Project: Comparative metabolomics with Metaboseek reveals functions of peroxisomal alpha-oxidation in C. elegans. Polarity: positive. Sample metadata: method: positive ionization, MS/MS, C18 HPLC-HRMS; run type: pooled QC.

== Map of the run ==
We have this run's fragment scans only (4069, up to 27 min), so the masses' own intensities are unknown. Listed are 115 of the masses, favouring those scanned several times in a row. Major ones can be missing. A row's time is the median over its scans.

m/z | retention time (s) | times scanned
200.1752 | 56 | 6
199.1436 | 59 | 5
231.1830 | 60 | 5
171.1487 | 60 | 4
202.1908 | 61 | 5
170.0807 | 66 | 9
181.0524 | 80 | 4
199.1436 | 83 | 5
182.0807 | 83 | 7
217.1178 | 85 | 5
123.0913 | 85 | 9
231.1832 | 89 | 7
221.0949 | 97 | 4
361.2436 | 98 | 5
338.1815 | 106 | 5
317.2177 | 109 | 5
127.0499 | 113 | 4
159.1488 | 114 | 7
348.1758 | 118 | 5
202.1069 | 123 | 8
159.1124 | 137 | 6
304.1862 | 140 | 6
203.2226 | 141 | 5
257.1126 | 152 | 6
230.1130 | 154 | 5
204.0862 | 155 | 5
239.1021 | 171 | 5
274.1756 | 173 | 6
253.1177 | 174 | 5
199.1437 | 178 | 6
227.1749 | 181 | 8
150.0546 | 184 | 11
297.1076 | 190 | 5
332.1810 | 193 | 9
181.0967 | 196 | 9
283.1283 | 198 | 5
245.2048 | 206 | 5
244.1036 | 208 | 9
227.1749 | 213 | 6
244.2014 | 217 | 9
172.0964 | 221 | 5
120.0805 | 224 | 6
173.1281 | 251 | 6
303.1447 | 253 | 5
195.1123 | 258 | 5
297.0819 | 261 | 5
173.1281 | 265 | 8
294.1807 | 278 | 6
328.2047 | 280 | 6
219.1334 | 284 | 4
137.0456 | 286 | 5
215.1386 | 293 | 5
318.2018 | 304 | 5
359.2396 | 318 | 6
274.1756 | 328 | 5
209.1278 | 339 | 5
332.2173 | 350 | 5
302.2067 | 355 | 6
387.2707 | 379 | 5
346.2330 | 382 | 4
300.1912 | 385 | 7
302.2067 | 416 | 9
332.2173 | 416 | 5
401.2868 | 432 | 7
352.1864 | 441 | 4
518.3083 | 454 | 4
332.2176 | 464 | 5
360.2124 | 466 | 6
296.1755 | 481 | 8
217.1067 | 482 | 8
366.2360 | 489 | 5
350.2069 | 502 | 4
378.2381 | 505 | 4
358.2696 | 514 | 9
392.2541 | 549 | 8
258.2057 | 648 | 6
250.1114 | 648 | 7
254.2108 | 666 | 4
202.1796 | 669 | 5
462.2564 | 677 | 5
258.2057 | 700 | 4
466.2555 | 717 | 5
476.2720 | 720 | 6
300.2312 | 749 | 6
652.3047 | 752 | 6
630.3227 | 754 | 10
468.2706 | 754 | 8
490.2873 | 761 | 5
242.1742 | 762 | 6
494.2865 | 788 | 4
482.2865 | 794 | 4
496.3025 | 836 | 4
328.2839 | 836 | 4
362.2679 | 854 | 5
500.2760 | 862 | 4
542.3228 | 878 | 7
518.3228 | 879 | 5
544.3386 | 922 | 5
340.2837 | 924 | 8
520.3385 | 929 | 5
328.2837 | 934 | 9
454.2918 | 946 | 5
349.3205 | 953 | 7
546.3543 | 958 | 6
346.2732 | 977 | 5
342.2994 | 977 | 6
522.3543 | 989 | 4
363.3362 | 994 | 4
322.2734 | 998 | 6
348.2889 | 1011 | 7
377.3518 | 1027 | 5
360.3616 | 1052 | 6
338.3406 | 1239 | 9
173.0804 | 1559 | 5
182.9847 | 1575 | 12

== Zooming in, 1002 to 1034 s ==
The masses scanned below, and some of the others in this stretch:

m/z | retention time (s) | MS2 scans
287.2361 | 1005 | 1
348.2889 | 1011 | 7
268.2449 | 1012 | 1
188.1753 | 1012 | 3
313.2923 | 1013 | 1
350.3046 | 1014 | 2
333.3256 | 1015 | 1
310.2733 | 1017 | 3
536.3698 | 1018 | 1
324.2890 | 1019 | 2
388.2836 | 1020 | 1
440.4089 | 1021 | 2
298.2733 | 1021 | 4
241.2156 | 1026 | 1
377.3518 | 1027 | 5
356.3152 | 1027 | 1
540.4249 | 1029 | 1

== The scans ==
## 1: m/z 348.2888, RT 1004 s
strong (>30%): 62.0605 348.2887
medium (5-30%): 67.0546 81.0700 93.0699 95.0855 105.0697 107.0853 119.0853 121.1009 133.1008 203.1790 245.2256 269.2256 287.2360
[M+H]+ of NAE 20:4, C22H37NO2 (rule-based lipid annotation).

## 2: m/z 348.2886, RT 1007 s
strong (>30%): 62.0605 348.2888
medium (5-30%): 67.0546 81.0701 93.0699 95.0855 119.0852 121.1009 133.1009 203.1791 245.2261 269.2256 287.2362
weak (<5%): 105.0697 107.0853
Lipid NAE 20:4 (C22H37NO2, [M+H]+), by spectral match. The chain is known only by its carbons and double bonds.

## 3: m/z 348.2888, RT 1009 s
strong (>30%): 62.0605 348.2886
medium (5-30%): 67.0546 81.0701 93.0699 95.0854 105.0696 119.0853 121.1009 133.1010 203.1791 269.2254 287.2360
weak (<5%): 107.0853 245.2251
Fragments: 287.2360 C20H31O+, 62.0605 C2H8NO+. Lipid: NAE 20:4 (C22H37NO2, [M+H]+).

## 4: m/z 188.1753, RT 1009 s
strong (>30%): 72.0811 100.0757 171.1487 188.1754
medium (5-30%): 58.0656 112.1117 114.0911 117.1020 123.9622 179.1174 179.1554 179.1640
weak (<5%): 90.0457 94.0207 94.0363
Mass differences fit NH3 to 171.1487. [M+H]+ of C9H21N3O; probably N8-Acetylspermidine, CC(=O)NCCCCNCCCN or a near isomer. (p = 0.72)

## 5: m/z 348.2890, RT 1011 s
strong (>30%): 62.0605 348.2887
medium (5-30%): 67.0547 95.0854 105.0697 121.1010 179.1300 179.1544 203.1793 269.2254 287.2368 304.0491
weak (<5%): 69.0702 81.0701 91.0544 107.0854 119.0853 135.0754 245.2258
Fragment formulas: 287.2368 C20H31O+, 203.1793 C15H23+, 62.0605 C2H8NO+. NAE 20:4, C22H37NO2, [M+H]+; N-acylethanolamine by its class-specific fragments.

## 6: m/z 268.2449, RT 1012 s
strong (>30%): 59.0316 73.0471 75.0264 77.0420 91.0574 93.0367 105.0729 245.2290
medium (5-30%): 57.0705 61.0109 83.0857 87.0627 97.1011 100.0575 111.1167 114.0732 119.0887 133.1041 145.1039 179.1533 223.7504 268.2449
Formula: undetermined. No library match.

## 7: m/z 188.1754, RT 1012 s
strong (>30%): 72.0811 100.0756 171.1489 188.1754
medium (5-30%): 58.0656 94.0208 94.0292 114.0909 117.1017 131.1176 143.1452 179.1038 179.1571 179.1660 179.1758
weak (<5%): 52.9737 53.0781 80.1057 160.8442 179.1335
Mass differences fit NH3 to 171.1489. Fragments: 171.1489 C9H19N2O+, 114.0909 C6H12NO+, 100.0756 C5H10NO+, 72.0811 C4H10N+. Tentatively N1-Acetylspermidine, CC(=O)NCCCNCCCCN (C9H21N3O, [M+H]+). (p = 0.51).
Possible structures for C9H21N3O [M+H]+ (probability):
- N1-Acetylspermidine, CC(=O)NCCCNCCCCN: 51%
- not listed: 49%

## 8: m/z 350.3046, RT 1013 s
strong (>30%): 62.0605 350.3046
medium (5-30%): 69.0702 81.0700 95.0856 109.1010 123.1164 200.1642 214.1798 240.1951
Level 3: NAE 20:3 | C22H39NO2 | [M+H]+.

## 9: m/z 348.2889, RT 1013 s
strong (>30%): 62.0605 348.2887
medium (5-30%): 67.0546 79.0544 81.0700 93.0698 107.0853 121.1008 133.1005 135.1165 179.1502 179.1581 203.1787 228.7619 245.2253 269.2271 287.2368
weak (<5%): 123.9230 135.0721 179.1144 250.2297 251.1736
NAE 20:4, C22H37NO2, [M+H]+; N-acylethanolamine by its class-specific fragments.

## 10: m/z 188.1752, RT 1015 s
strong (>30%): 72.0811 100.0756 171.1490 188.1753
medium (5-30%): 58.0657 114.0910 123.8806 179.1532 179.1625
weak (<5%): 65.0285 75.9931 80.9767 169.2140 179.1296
Mass differences fit NH3 to 171.1490. Fragments: 100.0756 C5H10NO+, 72.0811 C4H10N+. [M+H]+ of C9H21N3O; probably N8-Acetylspermidine, CC(=O)NCCCCNCCCN or a near isomer. (p = 0.71)

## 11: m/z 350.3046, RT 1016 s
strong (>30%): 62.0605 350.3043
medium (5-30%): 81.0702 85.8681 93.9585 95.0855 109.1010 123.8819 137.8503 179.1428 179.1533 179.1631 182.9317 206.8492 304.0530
N-acylethanolamine; NAE 20:3; C22H39NO2; [M+H]+.

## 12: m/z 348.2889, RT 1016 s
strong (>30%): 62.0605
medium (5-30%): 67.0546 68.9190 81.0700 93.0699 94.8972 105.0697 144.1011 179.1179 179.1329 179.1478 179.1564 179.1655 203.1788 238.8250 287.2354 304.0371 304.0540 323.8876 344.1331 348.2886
Assigned ions: 287.2354 C20H31O+, 203.1788 C15H23+, 105.0697 C8H9+, 93.0699 C7H9+, 81.0700 C6H9+, 62.0605 C2H8NO+. Fragments are those of a N-acylethanolamine. Mass fits NAE 20:4, C22H37NO2, as [M+H]+.

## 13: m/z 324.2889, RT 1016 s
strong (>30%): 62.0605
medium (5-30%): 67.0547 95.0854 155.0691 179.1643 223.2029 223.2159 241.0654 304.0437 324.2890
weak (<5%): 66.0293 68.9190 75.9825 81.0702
Lipid: NAE 18:2 (C20H37NO2, [M+H]+). Double-bond position and branching are not determined.

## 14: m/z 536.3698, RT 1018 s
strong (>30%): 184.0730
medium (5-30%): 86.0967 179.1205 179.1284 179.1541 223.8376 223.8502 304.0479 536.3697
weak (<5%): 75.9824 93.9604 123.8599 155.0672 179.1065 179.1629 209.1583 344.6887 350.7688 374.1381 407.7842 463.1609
A weak lead: LPC 19:1, C27H54NO7P, [M+H]+. (p = 0.51)

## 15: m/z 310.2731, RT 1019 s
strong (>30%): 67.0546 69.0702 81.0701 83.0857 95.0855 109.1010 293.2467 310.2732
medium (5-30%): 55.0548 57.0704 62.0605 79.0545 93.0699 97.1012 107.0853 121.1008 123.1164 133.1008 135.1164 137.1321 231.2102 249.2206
Fragment formulas: 109.1010 C8H13+, 95.0855 C7H11+, 83.0857 C6H11+, 81.0701 C6H9+, 69.0702 C5H9+, 67.0546 C5H7+. Ion formula C19H36NO2+; adduct and structure open. (p = 1.00)

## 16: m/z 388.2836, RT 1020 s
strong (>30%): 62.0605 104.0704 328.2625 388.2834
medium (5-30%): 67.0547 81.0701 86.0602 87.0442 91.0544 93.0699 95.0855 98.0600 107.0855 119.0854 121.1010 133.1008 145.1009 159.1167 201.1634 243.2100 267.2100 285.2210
Fragment formulas: 328.2625 C22H34NO+, 104.0704 C4H10NO2+, 62.0605 C2H8NO+. Ion formula C24H38NO3+; adduct and structure open. (p = 1.00)

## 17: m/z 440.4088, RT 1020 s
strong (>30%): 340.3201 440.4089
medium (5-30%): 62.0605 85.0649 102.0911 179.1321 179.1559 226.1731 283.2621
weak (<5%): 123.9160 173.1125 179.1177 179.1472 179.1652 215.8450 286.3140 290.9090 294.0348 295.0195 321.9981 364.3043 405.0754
Peaks explained: 340.3201 C21H42NO2+, 283.2621 C18H35O2+, 102.0911 C5H12NO+, 62.0605 C2H8NO+. Tentative composition C27H54NO3+. (p = 0.83)

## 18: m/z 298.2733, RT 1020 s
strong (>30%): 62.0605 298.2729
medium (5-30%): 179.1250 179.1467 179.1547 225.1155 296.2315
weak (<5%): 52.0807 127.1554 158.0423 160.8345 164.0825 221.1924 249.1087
Fragments are those of a N-acylethanolamine. Mass fits NAE 16:1, C18H35NO2, as [M+H]+.

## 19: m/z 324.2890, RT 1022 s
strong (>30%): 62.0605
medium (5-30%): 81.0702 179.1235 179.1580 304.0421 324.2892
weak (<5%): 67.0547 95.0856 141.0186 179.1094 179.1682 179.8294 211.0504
Lipid: NAE 18:2 (C20H37NO2, [M+H]+).

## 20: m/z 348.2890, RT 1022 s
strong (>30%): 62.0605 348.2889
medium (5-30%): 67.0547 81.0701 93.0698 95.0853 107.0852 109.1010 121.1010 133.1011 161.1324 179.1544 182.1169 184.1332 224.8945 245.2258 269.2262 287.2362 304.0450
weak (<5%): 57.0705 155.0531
N-acylethanolamine; NAE 20:4; C22H37NO2; [M+H]+.

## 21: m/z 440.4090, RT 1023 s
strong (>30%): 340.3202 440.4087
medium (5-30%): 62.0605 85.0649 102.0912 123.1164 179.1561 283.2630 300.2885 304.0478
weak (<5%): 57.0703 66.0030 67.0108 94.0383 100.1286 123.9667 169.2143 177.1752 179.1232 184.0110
Fragment formulas: 340.3202 C21H42NO2+, 283.2630 C18H35O2+. C27H54NO3+; most likely C27H53NO3 as [M+H]+. No structure assigned. (p = 0.94).
Possible structures for C27H53NO3 [M+H]+ (probability):
- CCCCCCCCCCCCCCCC(=O)OCCN1C(C)(C)CC(O)CC1(C)C (in silico): 20%
- not listed: 80%

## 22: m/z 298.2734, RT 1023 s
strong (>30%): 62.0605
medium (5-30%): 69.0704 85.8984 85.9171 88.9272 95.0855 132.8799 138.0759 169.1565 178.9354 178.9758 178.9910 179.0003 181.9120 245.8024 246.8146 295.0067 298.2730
N-acylethanolamine; NAE 16:1; C18H35NO2; [M+H]+.

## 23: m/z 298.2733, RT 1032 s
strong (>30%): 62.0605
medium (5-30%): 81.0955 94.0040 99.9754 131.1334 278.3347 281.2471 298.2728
[M+H]+ of NAE 16:1, C18H35NO2 (rule-based lipid annotation). Double-bond position and branching are not determined.

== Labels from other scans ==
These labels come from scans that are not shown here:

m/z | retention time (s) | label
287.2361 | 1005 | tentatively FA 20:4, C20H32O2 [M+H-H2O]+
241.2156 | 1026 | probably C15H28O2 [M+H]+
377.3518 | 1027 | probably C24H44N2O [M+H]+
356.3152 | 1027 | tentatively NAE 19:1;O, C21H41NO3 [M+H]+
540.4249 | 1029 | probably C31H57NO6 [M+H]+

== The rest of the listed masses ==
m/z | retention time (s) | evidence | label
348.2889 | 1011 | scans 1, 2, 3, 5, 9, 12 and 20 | NAE 20:4, C22H37NO2 [M+H]+
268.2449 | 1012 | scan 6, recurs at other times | unassigned (perhaps background, or a peak's tail)
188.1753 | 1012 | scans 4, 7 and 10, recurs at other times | likely N8-Acetylspermidine or an isomer, C9H21N3O [M+H]+ (perhaps background, or a peak's tail)
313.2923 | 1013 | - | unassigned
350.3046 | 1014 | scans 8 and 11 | NAE 20:3, C22H39NO2 [M+H]+
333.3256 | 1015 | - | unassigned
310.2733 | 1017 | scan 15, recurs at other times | C19H36NO2+ (perhaps background, or a peak's tail)
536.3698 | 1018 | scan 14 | tentatively LPC 19:1, C27H54NO7P [M+H]+
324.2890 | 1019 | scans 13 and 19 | NAE 18:2, C20H37NO2 [M+H]+
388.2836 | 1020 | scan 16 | C24H38NO3+
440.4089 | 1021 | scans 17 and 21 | probably C27H53NO3 [M+H]+
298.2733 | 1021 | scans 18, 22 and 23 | NAE 16:1, C18H35NO2 [M+H]+